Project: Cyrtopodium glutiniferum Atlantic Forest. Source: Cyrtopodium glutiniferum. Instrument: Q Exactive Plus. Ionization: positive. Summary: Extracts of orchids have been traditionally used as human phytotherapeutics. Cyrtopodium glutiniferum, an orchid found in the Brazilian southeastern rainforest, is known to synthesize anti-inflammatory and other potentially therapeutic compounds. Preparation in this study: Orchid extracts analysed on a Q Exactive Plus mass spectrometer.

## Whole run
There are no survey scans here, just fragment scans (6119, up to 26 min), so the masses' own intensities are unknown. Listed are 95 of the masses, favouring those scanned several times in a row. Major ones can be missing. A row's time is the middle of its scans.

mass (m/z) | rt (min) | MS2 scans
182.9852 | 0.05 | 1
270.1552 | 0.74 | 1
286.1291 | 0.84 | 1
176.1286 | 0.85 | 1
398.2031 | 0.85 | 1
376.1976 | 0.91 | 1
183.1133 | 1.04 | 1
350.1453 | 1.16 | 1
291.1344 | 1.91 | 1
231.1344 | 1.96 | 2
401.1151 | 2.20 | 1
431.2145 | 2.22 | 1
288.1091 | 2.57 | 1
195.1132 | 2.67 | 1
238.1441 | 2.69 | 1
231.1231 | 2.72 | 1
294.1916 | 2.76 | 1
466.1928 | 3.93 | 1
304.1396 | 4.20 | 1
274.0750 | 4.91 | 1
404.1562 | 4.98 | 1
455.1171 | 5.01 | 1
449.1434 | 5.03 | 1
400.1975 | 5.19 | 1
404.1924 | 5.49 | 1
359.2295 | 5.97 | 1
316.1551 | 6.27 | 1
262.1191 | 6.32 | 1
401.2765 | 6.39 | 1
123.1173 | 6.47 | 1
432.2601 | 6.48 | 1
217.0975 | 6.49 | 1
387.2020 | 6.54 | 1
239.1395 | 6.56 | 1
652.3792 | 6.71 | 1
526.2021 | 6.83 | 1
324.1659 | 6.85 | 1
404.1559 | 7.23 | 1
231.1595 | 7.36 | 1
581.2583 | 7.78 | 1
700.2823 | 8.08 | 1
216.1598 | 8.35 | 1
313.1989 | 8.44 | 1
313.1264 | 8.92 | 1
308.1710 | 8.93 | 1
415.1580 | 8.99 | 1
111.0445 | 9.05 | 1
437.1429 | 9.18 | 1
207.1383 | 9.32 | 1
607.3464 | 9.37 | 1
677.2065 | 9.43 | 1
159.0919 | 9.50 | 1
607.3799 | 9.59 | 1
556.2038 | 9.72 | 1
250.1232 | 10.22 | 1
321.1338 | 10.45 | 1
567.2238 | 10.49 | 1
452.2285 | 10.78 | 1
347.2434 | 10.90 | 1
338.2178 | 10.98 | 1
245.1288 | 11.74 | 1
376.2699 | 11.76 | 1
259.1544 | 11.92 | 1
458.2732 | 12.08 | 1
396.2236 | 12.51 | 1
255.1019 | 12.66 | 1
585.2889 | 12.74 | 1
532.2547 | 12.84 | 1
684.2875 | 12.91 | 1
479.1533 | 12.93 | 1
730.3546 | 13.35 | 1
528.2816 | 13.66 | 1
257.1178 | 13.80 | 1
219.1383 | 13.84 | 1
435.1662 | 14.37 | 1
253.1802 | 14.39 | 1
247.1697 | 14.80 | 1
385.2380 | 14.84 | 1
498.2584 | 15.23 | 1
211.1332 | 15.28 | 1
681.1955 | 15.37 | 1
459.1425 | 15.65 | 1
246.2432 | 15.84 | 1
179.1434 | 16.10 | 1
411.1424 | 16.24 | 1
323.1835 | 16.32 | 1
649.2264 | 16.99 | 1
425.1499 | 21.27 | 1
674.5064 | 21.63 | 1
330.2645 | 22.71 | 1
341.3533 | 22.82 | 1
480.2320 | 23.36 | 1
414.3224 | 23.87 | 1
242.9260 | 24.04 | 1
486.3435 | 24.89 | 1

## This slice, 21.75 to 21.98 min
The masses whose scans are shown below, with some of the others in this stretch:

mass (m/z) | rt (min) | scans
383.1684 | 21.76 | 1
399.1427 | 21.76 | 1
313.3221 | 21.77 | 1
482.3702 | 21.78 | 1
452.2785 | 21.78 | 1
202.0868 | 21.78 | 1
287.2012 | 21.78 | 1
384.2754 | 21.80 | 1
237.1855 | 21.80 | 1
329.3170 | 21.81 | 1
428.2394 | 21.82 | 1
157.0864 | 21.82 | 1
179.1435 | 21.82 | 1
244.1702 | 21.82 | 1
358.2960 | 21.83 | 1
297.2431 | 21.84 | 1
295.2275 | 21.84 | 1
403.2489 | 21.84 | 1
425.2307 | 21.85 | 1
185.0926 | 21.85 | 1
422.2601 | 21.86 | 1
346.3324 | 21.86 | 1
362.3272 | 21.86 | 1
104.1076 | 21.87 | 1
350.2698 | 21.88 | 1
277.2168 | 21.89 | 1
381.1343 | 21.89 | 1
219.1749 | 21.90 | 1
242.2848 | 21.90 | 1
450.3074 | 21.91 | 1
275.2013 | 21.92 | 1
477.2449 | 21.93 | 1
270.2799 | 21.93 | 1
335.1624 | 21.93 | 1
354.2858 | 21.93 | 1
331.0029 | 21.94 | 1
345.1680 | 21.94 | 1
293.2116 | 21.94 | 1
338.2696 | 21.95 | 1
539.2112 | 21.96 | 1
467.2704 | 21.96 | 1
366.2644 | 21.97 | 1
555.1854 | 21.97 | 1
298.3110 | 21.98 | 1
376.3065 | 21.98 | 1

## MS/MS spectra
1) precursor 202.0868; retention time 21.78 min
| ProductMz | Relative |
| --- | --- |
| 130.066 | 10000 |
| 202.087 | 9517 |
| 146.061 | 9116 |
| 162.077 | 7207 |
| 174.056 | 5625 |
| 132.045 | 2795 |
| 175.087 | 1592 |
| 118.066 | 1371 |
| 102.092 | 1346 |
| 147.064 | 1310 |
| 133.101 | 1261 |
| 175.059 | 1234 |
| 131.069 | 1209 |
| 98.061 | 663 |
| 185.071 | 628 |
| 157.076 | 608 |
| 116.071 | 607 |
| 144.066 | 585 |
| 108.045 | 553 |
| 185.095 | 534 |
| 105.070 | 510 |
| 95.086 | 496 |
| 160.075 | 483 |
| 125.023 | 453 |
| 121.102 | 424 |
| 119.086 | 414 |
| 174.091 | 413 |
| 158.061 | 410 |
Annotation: Mass differences fit C2H4 to 174.056. Fragments with one fitting formula: 146.061 C9H8NO+, 130.066 C9H8N+, 118.066 C8H8N+, 108.045 C6H6NO+, 105.070 C8H9+. Possible markers: 130.066 (indole methylene). Formula: undetermined. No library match.

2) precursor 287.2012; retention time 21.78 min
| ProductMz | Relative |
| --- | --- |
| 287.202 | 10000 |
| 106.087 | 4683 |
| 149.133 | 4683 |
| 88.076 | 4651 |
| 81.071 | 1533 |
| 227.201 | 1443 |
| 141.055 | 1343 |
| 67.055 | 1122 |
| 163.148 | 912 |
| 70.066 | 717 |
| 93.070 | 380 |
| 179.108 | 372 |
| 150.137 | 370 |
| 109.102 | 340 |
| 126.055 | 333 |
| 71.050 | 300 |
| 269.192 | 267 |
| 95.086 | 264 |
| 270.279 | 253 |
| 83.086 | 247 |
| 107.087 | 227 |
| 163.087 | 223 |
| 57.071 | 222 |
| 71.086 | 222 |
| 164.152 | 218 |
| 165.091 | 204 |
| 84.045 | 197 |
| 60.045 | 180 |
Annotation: Fragments with one fitting formula: 149.133 C11H17+, 109.102 C8H13+, 95.086 C7H11+, 93.070 C7H9+, 83.086 C6H11+, 81.071 C6H9+, 71.050 C4H7O+, 70.066 C4H8N+, 67.055 C5H7+. Possible markers: 70.066 (proline immonium). Formula: undetermined. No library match.

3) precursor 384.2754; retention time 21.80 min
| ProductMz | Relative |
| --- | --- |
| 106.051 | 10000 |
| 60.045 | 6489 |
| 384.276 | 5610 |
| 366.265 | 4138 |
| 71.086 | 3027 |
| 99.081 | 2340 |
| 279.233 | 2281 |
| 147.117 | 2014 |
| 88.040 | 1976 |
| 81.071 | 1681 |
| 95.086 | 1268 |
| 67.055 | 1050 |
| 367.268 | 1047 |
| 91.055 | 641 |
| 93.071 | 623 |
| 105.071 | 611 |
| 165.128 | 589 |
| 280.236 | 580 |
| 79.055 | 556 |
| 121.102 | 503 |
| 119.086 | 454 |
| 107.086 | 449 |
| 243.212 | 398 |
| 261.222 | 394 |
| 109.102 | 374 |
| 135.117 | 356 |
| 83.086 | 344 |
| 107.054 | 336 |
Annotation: Likely formula C21H37NO5 ([M+H]+, ion C21H38NO5+). Likely class: Carboxylic acids and derivatives.
Fragment ions:
- 384.276 C21H38NO5+ (precursor)
- 366.265 C21H36NO4+ loss of H2O
- 279.233 C18H31O2+ loss of C3H7NO3
- 165.128 C11H17O+
- 147.117 C11H15+
- 121.102 C9H13+
- 119.086 C9H11+
- 107.086 C8H11+
- 106.051 C3H8NO3+
- 105.071 C8H9+
- 99.081 C6H11O+
- 95.086 C7H11+
- 93.071 C7H9+
- 91.055 C7H7+
- 88.040 C3H6NO2+
- 81.071 C6H9+
- 79.055 C6H7+
- 71.086 C5H11+
- 67.055 C5H7+
- 60.045 C2H6NO+

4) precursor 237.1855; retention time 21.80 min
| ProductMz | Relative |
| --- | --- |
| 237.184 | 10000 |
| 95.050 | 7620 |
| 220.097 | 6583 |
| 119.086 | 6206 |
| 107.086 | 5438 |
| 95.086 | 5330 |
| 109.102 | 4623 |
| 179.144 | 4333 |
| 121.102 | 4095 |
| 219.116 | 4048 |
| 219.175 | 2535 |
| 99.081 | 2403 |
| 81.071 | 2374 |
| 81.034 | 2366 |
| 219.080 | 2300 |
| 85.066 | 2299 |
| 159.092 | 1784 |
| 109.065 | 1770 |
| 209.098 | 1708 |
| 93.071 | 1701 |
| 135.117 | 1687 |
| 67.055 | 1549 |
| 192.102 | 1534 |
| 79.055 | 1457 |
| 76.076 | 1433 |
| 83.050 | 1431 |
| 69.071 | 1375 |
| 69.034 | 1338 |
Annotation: Mass differences fit H2O to 219.175. Fragments with one fitting formula: 121.102 C9H13+, 119.086 C9H11+, 109.102 C8H13+, 109.065 C7H9O+, 107.086 C8H11+, 99.081 C6H11O+, 95.086 C7H11+, 95.050 C6H7O+, 93.071 C7H9+, 85.066 C5H9O+, 83.050 C5H7O+, 81.071 C6H9+, 81.034 C5H5O+, 79.055 C6H7+, 69.071 C5H9+, 69.034 C4H5O+, 67.055 C5H7+. Formula: undetermined. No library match.

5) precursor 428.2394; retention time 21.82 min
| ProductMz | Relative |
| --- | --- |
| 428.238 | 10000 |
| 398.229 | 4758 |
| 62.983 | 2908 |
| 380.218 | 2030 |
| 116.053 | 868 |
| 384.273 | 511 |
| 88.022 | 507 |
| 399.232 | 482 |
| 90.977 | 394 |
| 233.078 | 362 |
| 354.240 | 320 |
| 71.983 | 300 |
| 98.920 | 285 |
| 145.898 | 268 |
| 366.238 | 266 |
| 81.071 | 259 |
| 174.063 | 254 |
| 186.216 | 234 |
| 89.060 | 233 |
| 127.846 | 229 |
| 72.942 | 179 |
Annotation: Comes out with scan 3, and together they fit one molecule, C21H37NO5, as [M+H]+ there and [M+2Na-H]+ here. From this scan alone: Mass differences fit CH2O to 398.229. Fragments with one fitting formula: 81.071 C6H9+. Formula: undetermined. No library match.

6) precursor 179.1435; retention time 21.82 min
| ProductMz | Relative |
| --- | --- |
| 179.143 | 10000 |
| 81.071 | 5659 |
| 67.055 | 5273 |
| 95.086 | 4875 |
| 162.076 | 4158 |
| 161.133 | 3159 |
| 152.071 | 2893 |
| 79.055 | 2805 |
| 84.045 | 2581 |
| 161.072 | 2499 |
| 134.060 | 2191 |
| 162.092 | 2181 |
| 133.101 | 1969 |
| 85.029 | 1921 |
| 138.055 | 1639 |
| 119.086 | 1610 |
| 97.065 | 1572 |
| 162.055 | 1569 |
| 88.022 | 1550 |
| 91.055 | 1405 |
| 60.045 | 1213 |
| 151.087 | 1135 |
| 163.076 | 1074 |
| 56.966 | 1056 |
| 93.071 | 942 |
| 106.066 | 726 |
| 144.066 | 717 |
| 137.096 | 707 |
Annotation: Ion formula C12H19O+; adduct and structure open.
Fragment ions:
- 179.143 C12H19O+ (precursor)
- 161.133 C12H17+ loss of H2O
- 137.096 C9H13O+ loss of C3H6
- 133.101 C10H13+ loss of C2H6O
- 119.086 C9H11+ loss of C3H8O
- 97.065 C6H9O+ loss of C6H10
- 95.086 C7H11+ loss of C5H8O
- 93.071 C7H9+ loss of C5H10O
- 91.055 C7H7+ loss of C5H12O
- 81.071 C6H9+ loss of C6H10O
- 79.055 C6H7+ loss of C6H12O
- 67.055 C5H7+ loss of C7H12O

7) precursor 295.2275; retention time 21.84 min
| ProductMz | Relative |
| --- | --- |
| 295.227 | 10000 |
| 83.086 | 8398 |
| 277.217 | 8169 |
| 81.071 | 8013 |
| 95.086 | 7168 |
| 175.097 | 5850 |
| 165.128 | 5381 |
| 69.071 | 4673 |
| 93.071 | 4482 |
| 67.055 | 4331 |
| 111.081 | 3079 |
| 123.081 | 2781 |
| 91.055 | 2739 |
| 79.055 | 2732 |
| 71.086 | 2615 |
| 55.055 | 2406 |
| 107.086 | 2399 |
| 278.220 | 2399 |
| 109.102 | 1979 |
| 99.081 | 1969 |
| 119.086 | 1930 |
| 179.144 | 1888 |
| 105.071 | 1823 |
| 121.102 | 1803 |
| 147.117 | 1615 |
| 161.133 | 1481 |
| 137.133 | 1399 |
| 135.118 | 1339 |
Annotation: Ion formula C18H31O3+; adduct and structure open.
Fragment ions:
- 295.227 C18H31O3+ (precursor)
- 277.217 C18H29O2+ loss of H2O
- 179.144 C12H19O+ loss of C6H12O2
- 165.128 C11H17O+ loss of C7H14O2
- 161.133 C12H17+ loss of C6H14O3
- 147.117 C11H15+ loss of C7H16O3
- 137.133 C10H17+ loss of C8H14O3
- 135.118 C10H15+ loss of C8H16O3
- 123.081 C8H11O+ loss of C10H20O2
- 121.102 C9H13+ loss of C9H18O3
- 119.086 C9H11+ loss of C9H20O3
- 111.081 C7H11O+ loss of C11H20O2
- 109.102 C8H13+ loss of C10H18O3
- 107.086 C8H11+ loss of C10H20O3
- 105.071 C8H9+ loss of C10H22O3
- 99.081 C6H11O+ loss of C12H20O2
- 95.086 C7H11+
- 93.071 C7H9+
- 91.055 C7H7+
- 83.086 C6H11+
- 81.071 C6H9+
- 79.055 C6H7+
- 71.086 C5H11+
- 69.071 C5H9+
- 67.055 C5H7+
- 55.055 C4H7+

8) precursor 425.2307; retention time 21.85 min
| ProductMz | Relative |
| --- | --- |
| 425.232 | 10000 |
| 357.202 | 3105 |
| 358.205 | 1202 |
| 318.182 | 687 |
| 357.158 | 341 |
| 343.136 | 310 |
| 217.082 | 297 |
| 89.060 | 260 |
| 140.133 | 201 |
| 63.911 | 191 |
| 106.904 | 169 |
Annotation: Ion formula C24H34NaO5+; adduct and structure open. Another ion of the same compound would help confirm this.

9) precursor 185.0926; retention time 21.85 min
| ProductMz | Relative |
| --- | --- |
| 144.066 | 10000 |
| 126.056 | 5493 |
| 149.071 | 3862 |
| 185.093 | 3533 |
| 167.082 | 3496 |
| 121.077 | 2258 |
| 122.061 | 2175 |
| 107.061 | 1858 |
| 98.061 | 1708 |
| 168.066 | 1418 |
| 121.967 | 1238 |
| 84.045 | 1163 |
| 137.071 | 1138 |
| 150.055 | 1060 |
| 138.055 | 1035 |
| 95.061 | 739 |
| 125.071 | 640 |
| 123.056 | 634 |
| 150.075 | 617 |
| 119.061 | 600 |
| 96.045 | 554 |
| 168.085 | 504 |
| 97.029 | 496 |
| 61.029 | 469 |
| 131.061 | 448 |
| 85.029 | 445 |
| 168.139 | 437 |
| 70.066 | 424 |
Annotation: Ion formula C8H13N2O3+; adduct and structure open.
Fragment ions:
- 185.093 C8H13N2O3+ (precursor)
- 168.066 C8H10NO3+ loss of NH3
- 167.082 C8H11N2O2+ loss of H2O
- 150.055 C8H8NO2+ loss of H2O + NH3
- 149.071 C8H9N2O+ loss of 2 H2O
- 144.066 C6H10NO3+ loss of C2H3N
- 138.055 C7H8NO2+ loss of CH5NO
- 137.071 C7H9N2O+ loss of CH4O2
- 131.061 C8H7N2+ loss of 3 H2O
- 126.056 C6H8NO2+ loss of C2H5NO
- 125.071 C6H9N2O+ loss of C2H4O2
- 123.056 C6H7N2O+ loss of C2H6O2
- 122.061 C7H8NO+ loss of CH5NO2
- 121.077 C7H9N2+ loss of CH2O2 + H2O
- 119.061 C7H7N2+
- 107.061 C6H7N2+ loss of C2H6O3
- 98.061 C5H8NO+ loss of C3H5NO2
- 97.029 C5H5O2+ loss of C3H8N2O
- 96.045 C5H6NO+ loss of C3H7NO2
- 95.061 C5H7N2+ loss of C3H6O3
- 85.029 C4H5O2+ loss of C4H8N2O
- 84.045 C4H6NO+ loss of C4H7NO2
- 70.066 C4H8N+ loss of C4H5NO3
- 61.029 C2H5O2+ loss of C6H8N2O

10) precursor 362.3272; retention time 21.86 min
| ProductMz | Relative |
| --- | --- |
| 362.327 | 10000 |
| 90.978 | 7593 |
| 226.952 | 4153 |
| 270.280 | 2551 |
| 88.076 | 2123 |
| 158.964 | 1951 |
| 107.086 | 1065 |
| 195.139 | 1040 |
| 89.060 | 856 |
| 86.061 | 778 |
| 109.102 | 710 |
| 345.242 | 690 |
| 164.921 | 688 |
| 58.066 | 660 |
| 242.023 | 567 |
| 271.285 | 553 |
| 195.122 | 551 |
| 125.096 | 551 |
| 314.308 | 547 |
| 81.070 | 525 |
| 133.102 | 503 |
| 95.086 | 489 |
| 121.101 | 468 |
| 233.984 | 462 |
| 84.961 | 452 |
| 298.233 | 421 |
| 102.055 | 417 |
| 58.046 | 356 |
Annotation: Tentative composition C20H44NO4+.

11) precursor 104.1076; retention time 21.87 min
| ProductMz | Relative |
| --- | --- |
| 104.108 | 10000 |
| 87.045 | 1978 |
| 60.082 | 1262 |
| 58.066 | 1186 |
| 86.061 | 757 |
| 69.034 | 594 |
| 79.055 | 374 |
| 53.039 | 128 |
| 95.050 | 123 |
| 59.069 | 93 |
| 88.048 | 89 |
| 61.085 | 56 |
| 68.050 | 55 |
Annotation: Ion formula C5H14NO+; adduct and structure open.

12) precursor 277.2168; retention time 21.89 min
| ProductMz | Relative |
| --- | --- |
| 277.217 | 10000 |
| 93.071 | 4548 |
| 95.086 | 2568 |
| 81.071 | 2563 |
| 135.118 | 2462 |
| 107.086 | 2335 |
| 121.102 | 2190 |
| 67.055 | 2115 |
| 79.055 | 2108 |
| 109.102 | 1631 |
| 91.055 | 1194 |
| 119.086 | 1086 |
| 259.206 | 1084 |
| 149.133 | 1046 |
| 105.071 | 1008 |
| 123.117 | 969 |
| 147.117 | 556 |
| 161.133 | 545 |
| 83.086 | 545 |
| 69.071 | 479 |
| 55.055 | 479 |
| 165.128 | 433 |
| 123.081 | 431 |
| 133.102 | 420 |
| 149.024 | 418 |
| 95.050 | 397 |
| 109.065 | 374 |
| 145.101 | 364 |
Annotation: Ion formula C18H29O2+; adduct and structure open.
Fragment ions:
- 277.217 C18H29O2+ (precursor)
- 165.128 C11H17O+ loss of C7H12O
- 161.133 C12H17+ loss of C6H12O2
- 149.133 C11H17+ loss of C7H12O2
- 147.117 C11H15+ loss of C7H14O2
- 145.101 C11H13+ loss of C7H16O2
- 135.118 C10H15+ loss of C8H14O2
- 133.102 C10H13+ loss of C8H16O2
- 123.117 C9H15+ loss of C9H14O2
- 123.081 C8H11O+ loss of C10H18O
- 121.102 C9H13+ loss of C9H16O2
- 119.086 C9H11+ loss of C9H18O2
- 109.102 C8H13+ loss of C10H16O2
- 109.065 C7H9O+ loss of C11H20O
- 107.086 C8H11+ loss of C10H18O2
- 105.071 C8H9+ loss of C10H20O2
- 95.086 C7H11+ loss of C11H18O2
- 95.050 C6H7O+ loss of C12H22O
- 93.071 C7H9+ loss of C11H20O2
- 91.055 C7H7+ loss of C11H22O2
- 83.086 C6H11+ loss of C12H18O2
- 81.071 C6H9+ loss of C12H20O2
- 79.055 C6H7+ loss of C12H22O2
- 69.071 C5H9+
- 67.055 C5H7+
- 55.055 C4H7+

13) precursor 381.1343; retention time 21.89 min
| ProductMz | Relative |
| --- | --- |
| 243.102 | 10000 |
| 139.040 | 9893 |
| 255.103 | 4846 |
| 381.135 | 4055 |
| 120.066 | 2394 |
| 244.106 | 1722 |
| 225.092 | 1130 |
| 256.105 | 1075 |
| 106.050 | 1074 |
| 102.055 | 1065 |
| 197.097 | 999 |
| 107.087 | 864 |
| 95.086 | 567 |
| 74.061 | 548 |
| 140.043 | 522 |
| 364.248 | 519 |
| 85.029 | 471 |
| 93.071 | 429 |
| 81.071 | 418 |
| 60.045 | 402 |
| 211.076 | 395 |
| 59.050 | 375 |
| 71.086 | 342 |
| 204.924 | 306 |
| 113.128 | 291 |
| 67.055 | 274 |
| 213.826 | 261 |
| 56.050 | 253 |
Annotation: Fragments with one fitting formula: 139.040 C7H7O3+, 120.066 C4H10NO3+, 106.050 C3H8NO3+, 102.055 C4H8NO2+, 95.086 C7H11+, 74.061 C3H8NO+. Formula: undetermined. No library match.

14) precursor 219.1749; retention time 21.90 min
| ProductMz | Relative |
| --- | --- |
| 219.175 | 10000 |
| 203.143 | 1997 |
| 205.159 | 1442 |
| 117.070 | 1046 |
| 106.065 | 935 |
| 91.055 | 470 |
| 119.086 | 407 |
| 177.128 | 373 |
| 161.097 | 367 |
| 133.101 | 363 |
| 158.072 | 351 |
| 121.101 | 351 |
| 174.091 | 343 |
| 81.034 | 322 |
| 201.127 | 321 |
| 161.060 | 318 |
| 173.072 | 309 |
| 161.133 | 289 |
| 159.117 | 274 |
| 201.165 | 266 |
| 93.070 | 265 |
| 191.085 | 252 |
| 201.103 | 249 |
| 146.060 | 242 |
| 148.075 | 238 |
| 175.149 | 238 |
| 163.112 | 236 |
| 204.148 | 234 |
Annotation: Ion formula C15H23O+; adduct and structure open.
Fragment ions:
- 219.175 C15H23O+ (precursor)
- 205.159 C14H21O+ loss of CH2
- 203.143 C14H19O+ loss of CH4
- 201.165 C15H21+ loss of H2O
- 177.128 C12H17O+ loss of C3H6
- 175.149 C13H19+ loss of C2H4O
- 161.133 C12H17+ loss of C3H6O
- 161.097 C11H13O+ loss of C4H10
- 159.117 C12H15+ loss of C3H8O
- 133.101 C10H13+ loss of C5H10O
- 121.101 C9H13+ loss of C6H10O
- 119.086 C9H11+ loss of C6H12O
- 117.070 C9H9+ loss of C6H14O
- 93.070 C7H9+ loss of C8H14O
- 91.055 C7H7+ loss of C8H16O
- 81.034 C5H5O+ loss of C10H18
Ranked candidates for C15H24O2 [M+H-H2O]+:
- 3,5-Di-tert-butyl-4-hydroxybenzyl alcohol, CC(C)(C)c1cc(CO)cc(C(C)(C)C)c1O (7%)
- 2,6-di-tert-butyl-4-methoxyphenol, COc1cc(C(C)(C)C)c(O)c(C(C)(C)C)c1 (4%)
- other (89%)

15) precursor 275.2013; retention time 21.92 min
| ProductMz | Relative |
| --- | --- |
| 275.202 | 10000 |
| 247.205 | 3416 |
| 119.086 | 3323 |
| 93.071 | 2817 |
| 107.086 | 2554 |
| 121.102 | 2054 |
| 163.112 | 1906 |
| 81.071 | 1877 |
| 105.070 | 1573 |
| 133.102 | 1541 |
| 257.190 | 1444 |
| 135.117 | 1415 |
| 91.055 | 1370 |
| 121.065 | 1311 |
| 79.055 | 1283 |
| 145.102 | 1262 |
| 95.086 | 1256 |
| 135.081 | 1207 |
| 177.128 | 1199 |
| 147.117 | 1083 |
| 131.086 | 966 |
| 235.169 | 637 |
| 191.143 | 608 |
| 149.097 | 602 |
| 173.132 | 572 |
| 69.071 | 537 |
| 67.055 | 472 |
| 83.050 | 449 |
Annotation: Ion formula C18H27O2+; adduct and structure open.
Fragment ions:
- 275.202 C18H27O2+ (precursor)
- 191.143 C13H19O+ loss of C5H8O
- 177.128 C12H17O+ loss of C6H10O
- 173.132 C13H17+ loss of C5H10O2
- 163.112 C11H15O+ loss of C7H12O
- 149.097 C10H13O+ loss of C8H14O
- 147.117 C11H15+ loss of C7H12O2
- 145.102 C11H13+ loss of C7H14O2
- 135.117 C10H15+ loss of C8H12O2
- 135.081 C9H11O+ loss of C9H16O
- 133.102 C10H13+ loss of C8H14O2
- 131.086 C10H11+ loss of C8H16O2
- 121.102 C9H13+ loss of C9H14O2
- 121.065 C8H9O+ loss of C10H18O
- 119.086 C9H11+ loss of C9H16O2
- 107.086 C8H11+ loss of C10H16O2
- 105.070 C8H9+ loss of C10H18O2
- 95.086 C7H11+ loss of C11H16O2
- 93.071 C7H9+ loss of C11H18O2
- 91.055 C7H7+ loss of C11H20O2
- 83.050 C5H7O+ loss of C13H20O
- 81.071 C6H9+ loss of C12H18O2
- 79.055 C6H7+ loss of C12H20O2
- 69.071 C5H9+
- 67.055 C5H7+

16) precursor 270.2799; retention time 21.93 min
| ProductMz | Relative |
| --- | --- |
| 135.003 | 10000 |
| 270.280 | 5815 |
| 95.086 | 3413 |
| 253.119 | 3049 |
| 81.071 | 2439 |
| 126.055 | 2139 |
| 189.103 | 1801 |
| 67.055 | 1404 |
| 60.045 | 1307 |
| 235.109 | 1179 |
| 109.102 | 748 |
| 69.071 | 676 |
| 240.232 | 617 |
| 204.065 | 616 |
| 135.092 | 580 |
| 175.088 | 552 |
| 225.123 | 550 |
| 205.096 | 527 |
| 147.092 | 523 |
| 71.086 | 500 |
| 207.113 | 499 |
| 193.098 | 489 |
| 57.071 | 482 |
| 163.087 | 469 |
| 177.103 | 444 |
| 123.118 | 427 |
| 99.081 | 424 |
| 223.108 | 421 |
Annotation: Likely formula C17H35NO ([M+H]+, ion C17H36NO+).

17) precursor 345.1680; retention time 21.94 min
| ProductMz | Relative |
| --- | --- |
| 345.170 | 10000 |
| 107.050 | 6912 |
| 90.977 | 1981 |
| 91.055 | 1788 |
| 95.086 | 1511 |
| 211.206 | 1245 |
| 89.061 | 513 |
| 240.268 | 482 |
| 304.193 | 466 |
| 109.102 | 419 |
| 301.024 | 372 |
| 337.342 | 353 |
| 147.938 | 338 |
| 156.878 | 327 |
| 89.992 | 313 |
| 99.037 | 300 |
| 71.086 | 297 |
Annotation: Likely formula C18H26O5 ([M+Na]+, ion C18H26NaO5+).
Fragment ions:
- 345.170 C18H26NaO5+ (precursor)
- 109.102 C8H13+
- 107.050 C7H7O+
- 95.086 C7H11+
- 91.055 C7H7+
- 71.086 C5H11+
Ranked candidates for C18H26O5 [M+Na]+:
- Cytosporone b, CCCCCCCC(=O)c1c(O)cc(O)cc1CC(=O)OCC (23%)
- other (77%)

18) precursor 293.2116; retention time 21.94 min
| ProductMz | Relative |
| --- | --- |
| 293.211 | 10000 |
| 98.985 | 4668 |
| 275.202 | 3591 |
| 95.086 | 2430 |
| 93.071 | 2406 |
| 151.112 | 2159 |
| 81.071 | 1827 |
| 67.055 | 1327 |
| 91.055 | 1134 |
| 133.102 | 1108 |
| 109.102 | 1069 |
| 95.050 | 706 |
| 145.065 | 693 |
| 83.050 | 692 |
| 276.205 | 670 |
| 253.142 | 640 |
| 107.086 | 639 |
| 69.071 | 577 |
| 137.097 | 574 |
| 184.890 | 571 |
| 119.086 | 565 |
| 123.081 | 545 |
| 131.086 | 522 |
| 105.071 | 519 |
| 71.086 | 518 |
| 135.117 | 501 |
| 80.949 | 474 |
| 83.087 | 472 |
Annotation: Mass differences fit H2O to 275.202. Fragments with one fitting formula: 137.097 C9H13O+, 135.117 C10H15+, 133.102 C10H13+, 131.086 C10H11+, 119.086 C9H11+, 109.102 C8H13+, 107.086 C8H11+, 105.071 C8H9+, 95.086 C7H11+, 95.050 C6H7O+, 93.071 C7H9+, 91.055 C7H7+, 83.050 C5H7O+, 81.071 C6H9+, 71.086 C5H11+, 69.071 C5H9+, 67.055 C5H7+. Possible markers: 91.055 (benzyl or tropylium). Formula: undetermined. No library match.

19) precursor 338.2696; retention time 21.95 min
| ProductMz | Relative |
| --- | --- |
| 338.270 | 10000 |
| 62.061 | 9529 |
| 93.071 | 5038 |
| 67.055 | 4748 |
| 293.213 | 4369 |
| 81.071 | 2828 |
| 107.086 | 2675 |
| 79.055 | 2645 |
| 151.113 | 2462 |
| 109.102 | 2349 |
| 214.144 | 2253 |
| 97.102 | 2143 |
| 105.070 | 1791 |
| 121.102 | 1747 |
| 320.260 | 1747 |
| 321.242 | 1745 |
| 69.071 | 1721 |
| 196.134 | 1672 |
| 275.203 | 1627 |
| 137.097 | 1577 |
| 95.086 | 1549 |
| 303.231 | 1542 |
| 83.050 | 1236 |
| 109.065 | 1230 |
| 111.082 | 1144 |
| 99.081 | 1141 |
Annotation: Tentatively the lipid NAE 18:3;O (C20H35NO3, [M+H]+).
Fragment ions:
- 338.270 C20H36NO3+ (precursor)
- 320.260 C20H34NO2+ loss of H2O
- 293.213 C18H29O3+ loss of C2H7N
- 275.203 C18H27O2+
- 214.144 C11H20NO3+ loss of C9H16
- 196.134 C11H18NO2+ loss of C9H18O
- 151.113 C10H15O+ loss of C10H21NO2
- 137.097 C9H13O+
- 121.102 C9H13+
- 111.082 C7H11O+
- 109.102 C8H13+
- 109.065 C7H9O+
- 107.086 C8H11+
- 105.070 C8H9+
- 99.081 C6H11O+
- 97.102 C7H13+
- 95.086 C7H11+
- 93.071 C7H9+
- 83.050 C5H7O+
- 81.071 C6H9+
- 79.055 C6H7+
- 69.071 C5H9+
- 67.055 C5H7+
- 62.061 C2H8NO+

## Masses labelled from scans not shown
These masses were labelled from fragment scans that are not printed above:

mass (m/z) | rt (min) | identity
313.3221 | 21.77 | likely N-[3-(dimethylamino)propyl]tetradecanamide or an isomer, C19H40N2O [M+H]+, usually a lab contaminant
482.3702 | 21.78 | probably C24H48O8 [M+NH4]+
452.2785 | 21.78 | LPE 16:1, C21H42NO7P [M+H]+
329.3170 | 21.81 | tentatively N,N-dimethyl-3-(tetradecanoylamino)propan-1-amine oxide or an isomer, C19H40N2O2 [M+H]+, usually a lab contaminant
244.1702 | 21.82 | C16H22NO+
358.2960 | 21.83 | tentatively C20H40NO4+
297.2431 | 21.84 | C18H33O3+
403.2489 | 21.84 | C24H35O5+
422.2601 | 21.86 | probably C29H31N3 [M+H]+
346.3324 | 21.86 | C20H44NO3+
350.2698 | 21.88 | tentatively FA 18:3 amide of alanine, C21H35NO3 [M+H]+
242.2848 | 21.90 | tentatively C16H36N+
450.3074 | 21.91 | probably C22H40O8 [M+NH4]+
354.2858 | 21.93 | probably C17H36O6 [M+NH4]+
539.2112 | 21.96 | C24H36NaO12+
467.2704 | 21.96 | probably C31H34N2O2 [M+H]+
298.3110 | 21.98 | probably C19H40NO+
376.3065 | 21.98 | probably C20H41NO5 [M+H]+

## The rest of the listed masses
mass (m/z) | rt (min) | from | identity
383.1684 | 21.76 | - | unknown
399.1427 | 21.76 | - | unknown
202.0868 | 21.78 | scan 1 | unknown
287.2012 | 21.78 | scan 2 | unknown
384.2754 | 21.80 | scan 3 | probably C21H37NO5 [M+H]+
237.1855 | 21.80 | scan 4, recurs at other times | unknown (perhaps background, or a peak's tail)
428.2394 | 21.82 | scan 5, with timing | probably [M+2Na-H]+ of the molecule that gives 384.2754 (C21H37NO5)
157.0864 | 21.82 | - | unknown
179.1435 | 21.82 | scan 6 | C12H19O+
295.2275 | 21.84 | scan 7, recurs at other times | C18H31O3+ (perhaps background, or a peak's tail)
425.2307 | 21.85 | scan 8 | probably C24H34NaO5+
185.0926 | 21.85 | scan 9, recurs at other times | C8H13N2O3+ (perhaps background, or a peak's tail)
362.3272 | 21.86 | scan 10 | tentatively C20H44NO4+
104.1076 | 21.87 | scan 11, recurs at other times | probably C5H14NO+ (perhaps background, or a peak's tail)
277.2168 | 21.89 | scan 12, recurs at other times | C18H29O2+ (perhaps background, or a peak's tail)
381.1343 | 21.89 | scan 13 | unknown
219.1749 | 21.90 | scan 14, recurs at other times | C15H23O+ (perhaps background, or a peak's tail)
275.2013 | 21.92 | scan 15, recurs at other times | C18H27O2+ (perhaps background, or a peak's tail)
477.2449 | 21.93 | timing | probably [M+2Na-H]+ of the molecule that gives 450.3074 (C22H40O8)
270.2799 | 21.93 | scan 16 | probably C17H35NO [M+H]+
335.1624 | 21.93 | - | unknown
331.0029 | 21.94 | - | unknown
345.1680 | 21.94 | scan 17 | probably C18H26O5 [M+Na]+
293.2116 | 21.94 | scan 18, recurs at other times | unknown (perhaps background, or a peak's tail)
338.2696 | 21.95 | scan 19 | tentatively NAE 18:3;O, C20H35NO3 [M+H]+
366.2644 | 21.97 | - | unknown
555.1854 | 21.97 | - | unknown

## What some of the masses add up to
- At 21.80 min, 2 masses probably come from one molecule, C21H37NO5: 384.2754 [M+H]+ and 428.2394 [M+2Na-H]+.
- At 21.91 min, 2 masses probably come from one molecule, C22H40O8: 450.3074 [M+NH4]+ and 477.2449 [M+2Na-H]+.